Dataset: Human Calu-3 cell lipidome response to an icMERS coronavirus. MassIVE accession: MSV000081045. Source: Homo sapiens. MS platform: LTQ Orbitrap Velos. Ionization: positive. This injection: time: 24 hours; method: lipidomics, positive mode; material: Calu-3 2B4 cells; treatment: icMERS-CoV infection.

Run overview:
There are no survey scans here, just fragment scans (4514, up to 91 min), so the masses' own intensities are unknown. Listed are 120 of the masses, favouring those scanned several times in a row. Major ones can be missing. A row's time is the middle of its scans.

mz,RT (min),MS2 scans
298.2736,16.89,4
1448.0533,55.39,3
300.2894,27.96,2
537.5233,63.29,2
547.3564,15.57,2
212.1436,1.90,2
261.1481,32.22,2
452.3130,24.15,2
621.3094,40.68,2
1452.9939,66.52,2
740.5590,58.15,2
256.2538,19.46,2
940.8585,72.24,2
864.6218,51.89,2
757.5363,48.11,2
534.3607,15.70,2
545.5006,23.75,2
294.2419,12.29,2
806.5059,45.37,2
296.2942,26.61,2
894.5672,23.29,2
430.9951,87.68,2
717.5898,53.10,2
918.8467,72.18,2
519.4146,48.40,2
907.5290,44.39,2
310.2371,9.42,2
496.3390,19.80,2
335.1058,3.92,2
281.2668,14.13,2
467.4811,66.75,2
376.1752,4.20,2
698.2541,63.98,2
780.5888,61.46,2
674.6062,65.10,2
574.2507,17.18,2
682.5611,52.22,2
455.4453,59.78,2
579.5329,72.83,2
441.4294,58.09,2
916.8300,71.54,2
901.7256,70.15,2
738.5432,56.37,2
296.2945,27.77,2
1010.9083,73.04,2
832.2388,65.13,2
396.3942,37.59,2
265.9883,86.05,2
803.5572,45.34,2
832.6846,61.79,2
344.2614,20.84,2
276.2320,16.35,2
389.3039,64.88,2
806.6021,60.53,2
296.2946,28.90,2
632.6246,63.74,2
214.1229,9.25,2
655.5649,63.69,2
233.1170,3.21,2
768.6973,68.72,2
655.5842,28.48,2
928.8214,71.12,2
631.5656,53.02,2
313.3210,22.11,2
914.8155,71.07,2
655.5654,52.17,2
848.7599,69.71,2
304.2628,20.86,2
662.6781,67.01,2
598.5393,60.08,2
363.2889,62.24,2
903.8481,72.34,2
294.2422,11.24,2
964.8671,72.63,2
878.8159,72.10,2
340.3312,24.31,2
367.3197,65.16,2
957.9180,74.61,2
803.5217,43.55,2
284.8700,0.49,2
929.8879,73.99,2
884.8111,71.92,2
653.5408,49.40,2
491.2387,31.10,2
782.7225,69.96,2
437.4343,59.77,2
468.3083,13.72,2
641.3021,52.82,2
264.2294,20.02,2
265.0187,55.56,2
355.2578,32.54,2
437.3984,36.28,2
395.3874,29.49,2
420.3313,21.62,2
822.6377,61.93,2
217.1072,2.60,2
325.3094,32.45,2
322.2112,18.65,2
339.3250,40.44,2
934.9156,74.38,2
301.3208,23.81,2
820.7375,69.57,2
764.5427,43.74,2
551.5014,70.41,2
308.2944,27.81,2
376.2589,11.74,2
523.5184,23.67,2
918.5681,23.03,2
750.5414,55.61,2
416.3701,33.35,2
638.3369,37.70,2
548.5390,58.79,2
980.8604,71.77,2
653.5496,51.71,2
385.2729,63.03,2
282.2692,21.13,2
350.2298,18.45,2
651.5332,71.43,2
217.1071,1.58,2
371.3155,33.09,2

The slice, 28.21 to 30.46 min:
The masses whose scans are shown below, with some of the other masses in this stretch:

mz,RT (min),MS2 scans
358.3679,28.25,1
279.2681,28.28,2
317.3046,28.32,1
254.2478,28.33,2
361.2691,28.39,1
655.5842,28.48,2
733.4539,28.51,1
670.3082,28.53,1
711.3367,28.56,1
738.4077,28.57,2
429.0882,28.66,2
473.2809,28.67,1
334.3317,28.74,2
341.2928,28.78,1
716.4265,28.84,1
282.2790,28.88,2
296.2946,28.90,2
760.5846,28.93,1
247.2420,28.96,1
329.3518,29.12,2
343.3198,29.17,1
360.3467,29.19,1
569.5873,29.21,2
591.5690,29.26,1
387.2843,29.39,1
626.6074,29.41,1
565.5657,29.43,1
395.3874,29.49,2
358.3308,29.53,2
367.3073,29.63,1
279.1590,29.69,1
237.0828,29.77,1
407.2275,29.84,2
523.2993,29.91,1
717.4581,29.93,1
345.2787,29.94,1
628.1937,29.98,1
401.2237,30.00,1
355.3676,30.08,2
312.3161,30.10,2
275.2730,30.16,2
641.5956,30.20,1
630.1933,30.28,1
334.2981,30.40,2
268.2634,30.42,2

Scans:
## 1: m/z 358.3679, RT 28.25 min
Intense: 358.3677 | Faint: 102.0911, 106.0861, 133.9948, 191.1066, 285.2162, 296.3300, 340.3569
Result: Composition C22H48NO2+; not identified further.

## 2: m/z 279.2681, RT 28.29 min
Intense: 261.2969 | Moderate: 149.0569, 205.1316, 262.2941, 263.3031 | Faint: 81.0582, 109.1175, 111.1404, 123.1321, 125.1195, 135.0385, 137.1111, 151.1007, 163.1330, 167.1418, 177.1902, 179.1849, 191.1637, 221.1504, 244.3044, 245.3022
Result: Composition C19H35O+; not identified further. This scan alone may not settle the call. Much of the strong signal is not assigned to this ion.

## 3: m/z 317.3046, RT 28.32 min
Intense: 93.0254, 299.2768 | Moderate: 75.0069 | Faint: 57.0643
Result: Tentative composition C19H41O3+. This scan alone may not settle the call. Much of the strong signal is not assigned to this ion.

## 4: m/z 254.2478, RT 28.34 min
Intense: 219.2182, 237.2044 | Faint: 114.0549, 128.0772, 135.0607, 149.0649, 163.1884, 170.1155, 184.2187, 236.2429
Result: Composition C16H32NO+; not identified further. This scan alone may not settle the call. Much of the strong signal is not assigned to this ion.

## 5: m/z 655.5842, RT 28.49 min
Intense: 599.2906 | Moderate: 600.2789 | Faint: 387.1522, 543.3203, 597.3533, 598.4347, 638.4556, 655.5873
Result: Tentative composition C38H80NaO6+. This ion alone may not settle the call. Much of the strong signal is not assigned to this ion.

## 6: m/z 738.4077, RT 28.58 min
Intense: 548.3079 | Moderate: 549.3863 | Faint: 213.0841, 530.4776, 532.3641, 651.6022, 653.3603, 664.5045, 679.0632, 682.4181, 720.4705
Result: Tentative formulas, best first: C35H64NO13S+, score 0.35. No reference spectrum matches.

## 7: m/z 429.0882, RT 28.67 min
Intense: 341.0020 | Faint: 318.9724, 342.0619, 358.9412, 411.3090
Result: Reads as siloxane background ion. This scan alone may not settle the call.

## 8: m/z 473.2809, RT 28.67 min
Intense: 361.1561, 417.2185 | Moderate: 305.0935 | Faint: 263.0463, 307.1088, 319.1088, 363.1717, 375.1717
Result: Ion C28H42O4P+, likely [M+H]+ of C28H41O4P; structure open. Likely class: Organic phosphoric acids and derivatives.
Candidates for C28H41O4P [M+H]+, with the chance of each: CC(C)(C)c1cc2c(c(C(C)(C)C)c1)OP(=O)(O)Oc1c-2cc(C(C)(C)C)cc1C(C)(C)C, p=0.49; CCCc1cc2c(c(C(C)(C)C)c1)OP(=O)(O)Oc1c(cc(CCC)cc1C(C)(C)C)CC2, p=0.03; not listed, p=0.48
Fragment ions: m/z 263.0463 C13H12O4P+; m/z 305.0935 C16H18O4P+ (C12H24 lost); m/z 307.1088 C16H20O4P+ (C12H22 lost); m/z 319.1088 C17H20O4P+ (C11H22 lost); m/z 361.1561 C20H26O4P+ (C8H16 lost); m/z 363.1717 C20H28O4P+ (C8H14 lost); m/z 417.2185 C24H34O4P+ (C4H8 lost)

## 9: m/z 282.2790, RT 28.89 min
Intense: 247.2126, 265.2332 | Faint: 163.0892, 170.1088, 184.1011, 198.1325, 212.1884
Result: Tentative composition C18H36NO+. Much of the strong signal is not assigned to this ion.

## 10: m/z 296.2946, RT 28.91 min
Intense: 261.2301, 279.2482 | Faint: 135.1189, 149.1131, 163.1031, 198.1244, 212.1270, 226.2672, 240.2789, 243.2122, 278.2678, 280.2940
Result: Composition C19H38NO+; not identified further. This scan alone may not settle the call. Much of the strong signal is not assigned to this ion.

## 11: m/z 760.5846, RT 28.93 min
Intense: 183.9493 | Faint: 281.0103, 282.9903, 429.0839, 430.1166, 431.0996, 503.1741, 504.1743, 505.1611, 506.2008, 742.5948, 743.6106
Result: Tentative composition C42H83NO8P+. This scan alone may not settle the call. Much of the strong signal is not assigned to this ion.

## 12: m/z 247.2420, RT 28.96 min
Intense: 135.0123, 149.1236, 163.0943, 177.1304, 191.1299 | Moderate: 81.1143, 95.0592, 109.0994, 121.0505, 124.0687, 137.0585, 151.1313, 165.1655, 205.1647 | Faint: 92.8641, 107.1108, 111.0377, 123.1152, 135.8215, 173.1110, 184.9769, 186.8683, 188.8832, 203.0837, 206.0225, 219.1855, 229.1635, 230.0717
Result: Composition C18H31+; not identified further. This scan alone may not settle the call. Much of the strong signal is not assigned to this ion.

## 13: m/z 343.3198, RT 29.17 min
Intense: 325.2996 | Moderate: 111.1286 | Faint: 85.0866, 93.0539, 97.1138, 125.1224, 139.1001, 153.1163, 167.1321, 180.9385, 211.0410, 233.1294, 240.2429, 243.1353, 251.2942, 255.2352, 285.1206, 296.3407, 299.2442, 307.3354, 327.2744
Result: Tentative composition C21H43O3+. This scan alone may not settle the call. Much of the strong signal is not assigned to this ion.

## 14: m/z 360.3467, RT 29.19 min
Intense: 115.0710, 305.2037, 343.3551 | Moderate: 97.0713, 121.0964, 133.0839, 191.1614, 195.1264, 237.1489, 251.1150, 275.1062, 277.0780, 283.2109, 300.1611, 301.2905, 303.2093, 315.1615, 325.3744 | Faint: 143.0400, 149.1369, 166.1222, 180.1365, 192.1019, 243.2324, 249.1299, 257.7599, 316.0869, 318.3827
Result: Tentative composition C21H46NO3+. Much of the strong signal is not assigned to this ion.

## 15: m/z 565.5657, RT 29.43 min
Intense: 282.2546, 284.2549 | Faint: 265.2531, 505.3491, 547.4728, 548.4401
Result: Composition C36H73N2O2+; not identified further. This scan alone may not settle the call.

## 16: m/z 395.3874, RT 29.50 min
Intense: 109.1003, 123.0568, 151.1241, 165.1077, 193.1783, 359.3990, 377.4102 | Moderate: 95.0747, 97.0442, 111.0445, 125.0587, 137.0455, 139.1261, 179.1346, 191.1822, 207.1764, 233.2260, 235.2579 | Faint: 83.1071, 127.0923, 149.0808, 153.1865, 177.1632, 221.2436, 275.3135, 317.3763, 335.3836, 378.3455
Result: Composition C26H51O2+; not identified further. This scan alone may not settle the call. Much of the strong signal is not assigned to this ion.

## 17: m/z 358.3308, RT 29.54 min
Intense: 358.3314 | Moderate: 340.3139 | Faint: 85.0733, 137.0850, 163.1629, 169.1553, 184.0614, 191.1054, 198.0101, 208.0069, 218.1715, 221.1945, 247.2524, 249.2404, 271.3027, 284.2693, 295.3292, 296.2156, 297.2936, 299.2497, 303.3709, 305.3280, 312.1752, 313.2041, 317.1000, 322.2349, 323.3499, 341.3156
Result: Tentative composition C21H44NO3+. This scan alone may not settle the call.

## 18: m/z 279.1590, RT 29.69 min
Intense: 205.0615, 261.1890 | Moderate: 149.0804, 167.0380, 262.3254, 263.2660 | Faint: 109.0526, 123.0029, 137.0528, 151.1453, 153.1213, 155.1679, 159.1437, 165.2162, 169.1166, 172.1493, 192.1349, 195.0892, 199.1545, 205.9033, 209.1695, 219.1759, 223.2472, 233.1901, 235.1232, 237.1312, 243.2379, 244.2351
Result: Composition C16H23O4+; not identified further. This scan alone may not settle the call. Much of the strong signal is not assigned to this ion.

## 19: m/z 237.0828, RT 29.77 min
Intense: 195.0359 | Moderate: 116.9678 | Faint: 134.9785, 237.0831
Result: Reads as inorganic or metal-containing ion.

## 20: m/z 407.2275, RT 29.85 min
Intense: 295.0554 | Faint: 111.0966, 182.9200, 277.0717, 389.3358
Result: Composition C20H39O4S2+; not identified further. This scan alone may not settle the call. Much of the strong signal is not assigned to this ion.

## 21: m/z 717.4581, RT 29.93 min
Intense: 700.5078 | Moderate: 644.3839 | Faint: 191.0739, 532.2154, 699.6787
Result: Tentative composition C42H61N4O6+. This scan alone may not settle the call. Much of the strong signal is not assigned to this ion.

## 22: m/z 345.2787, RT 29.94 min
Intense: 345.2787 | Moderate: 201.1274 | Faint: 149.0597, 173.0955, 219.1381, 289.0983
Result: Composition C23H37O2+; not identified further.
Fragment ions: m/z 149.0597 C9H9O2+ (C14H28 lost); m/z 173.0955 C12H13O+ (C11H24O lost); m/z 201.1274 C14H17O+ (C9H20O lost); m/z 219.1381 C14H19O2+ (C9H18 lost); m/z 345.2787 precursor

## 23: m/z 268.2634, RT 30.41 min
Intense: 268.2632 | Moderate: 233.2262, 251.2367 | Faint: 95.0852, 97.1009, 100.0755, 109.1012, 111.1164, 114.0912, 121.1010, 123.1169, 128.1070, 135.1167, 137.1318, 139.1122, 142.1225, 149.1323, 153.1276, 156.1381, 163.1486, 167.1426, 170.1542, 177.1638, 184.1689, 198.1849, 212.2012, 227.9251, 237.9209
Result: Composition C17H34NO+; not identified further.
Fragment ions: m/z 95.0852 C7H11+ (C10H23NO lost); m/z 97.1009 C7H13+ (C10H21NO lost); m/z 100.0755 C5H10NO+ (C12H24 lost); m/z 109.1012 C8H13+ (C9H21NO lost); m/z 111.1164 C8H15+ (C9H19NO lost); m/z 114.0912 C6H12NO+ (C11H22 lost); m/z 121.1010 C9H13+; m/z 123.1169 C9H15+ (C8H19NO lost); m/z 128.1070 C7H14NO+ (C10H20 lost); m/z 135.1167 C10H15+; m/z 137.1318 C10H17+ (C7H17NO lost); m/z 139.1122 C9H15O+ (C8H19N lost); m/z 142.1225 C8H16NO+ (C9H18 lost); m/z 153.1276 C10H17O+ (C7H17N lost); m/z 156.1381 C9H18NO+ (C8H16 lost); m/z 167.1426 C11H19O+ (C6H15N lost); m/z 170.1542 C10H20NO+ (C7H14 lost); m/z 184.1689 C11H22NO+ (C6H12 lost); m/z 198.1849 C12H24NO+ (C5H10 lost); m/z 212.2012 C13H26NO+ (C4H8 lost); m/z 233.2262 C17H29+ (H2O + NH3 lost); m/z 251.2367 C17H31O+ (NH3 lost); m/z 268.2632 precursor

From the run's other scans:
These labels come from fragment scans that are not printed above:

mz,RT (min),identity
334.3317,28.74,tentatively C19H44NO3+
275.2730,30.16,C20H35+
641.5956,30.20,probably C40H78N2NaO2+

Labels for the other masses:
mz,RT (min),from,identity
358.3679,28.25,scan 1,probably C22H48NO2+
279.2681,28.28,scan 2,probably C19H35O+ (the spectrum may be mixed)
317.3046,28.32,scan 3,tentatively C19H41O3+ (the spectrum may be mixed)
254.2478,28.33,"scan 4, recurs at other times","probably C16H32NO+ (the spectrum may be mixed) (perhaps background, or a peak's tail)"
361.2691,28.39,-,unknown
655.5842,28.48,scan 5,tentatively C38H80NaO6+ (the spectrum may be mixed)
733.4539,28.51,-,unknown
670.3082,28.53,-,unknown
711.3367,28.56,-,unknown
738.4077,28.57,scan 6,unknown
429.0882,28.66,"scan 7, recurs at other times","probably a siloxane background ion (perhaps background, or a peak's tail)"
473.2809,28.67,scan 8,probably C28H41O4P [M+H]+
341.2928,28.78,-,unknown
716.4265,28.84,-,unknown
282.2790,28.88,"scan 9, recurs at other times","tentatively C18H36NO+ (the spectrum may be mixed) (perhaps background, or a peak's tail)"
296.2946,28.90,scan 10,probably C19H38NO+ (the spectrum may be mixed)
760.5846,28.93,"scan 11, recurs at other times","tentatively C42H83NO8P+ (the spectrum may be mixed) (perhaps background, or a peak's tail)"
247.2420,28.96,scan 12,probably C18H31+ (the spectrum may be mixed)
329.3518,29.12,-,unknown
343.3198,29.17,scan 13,tentatively C21H43O3+ (the spectrum may be mixed)
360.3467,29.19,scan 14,tentatively C21H46NO3+ (the spectrum may be mixed)
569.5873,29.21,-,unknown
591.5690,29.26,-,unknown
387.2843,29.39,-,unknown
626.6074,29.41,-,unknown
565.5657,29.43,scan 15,probably C36H73N2O2+
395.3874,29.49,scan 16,probably C26H51O2+ (the spectrum may be mixed)
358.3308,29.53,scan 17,tentatively C21H44NO3+
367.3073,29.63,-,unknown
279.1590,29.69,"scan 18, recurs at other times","probably C16H23O4+ (the spectrum may be mixed) (perhaps background, or a peak's tail)"
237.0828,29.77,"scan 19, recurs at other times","probably an inorganic or metal-containing ion (perhaps background, or a peak's tail)"
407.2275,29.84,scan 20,probably C20H39O4S2+ (the spectrum may be mixed)
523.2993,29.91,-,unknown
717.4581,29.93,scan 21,tentatively C42H61N4O6+ (the spectrum may be mixed)
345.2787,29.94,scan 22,C23H37O2+
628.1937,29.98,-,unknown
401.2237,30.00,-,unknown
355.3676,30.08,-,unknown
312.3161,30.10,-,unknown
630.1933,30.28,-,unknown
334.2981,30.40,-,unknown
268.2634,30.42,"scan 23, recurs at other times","C17H34NO+ (perhaps background, or a peak's tail)"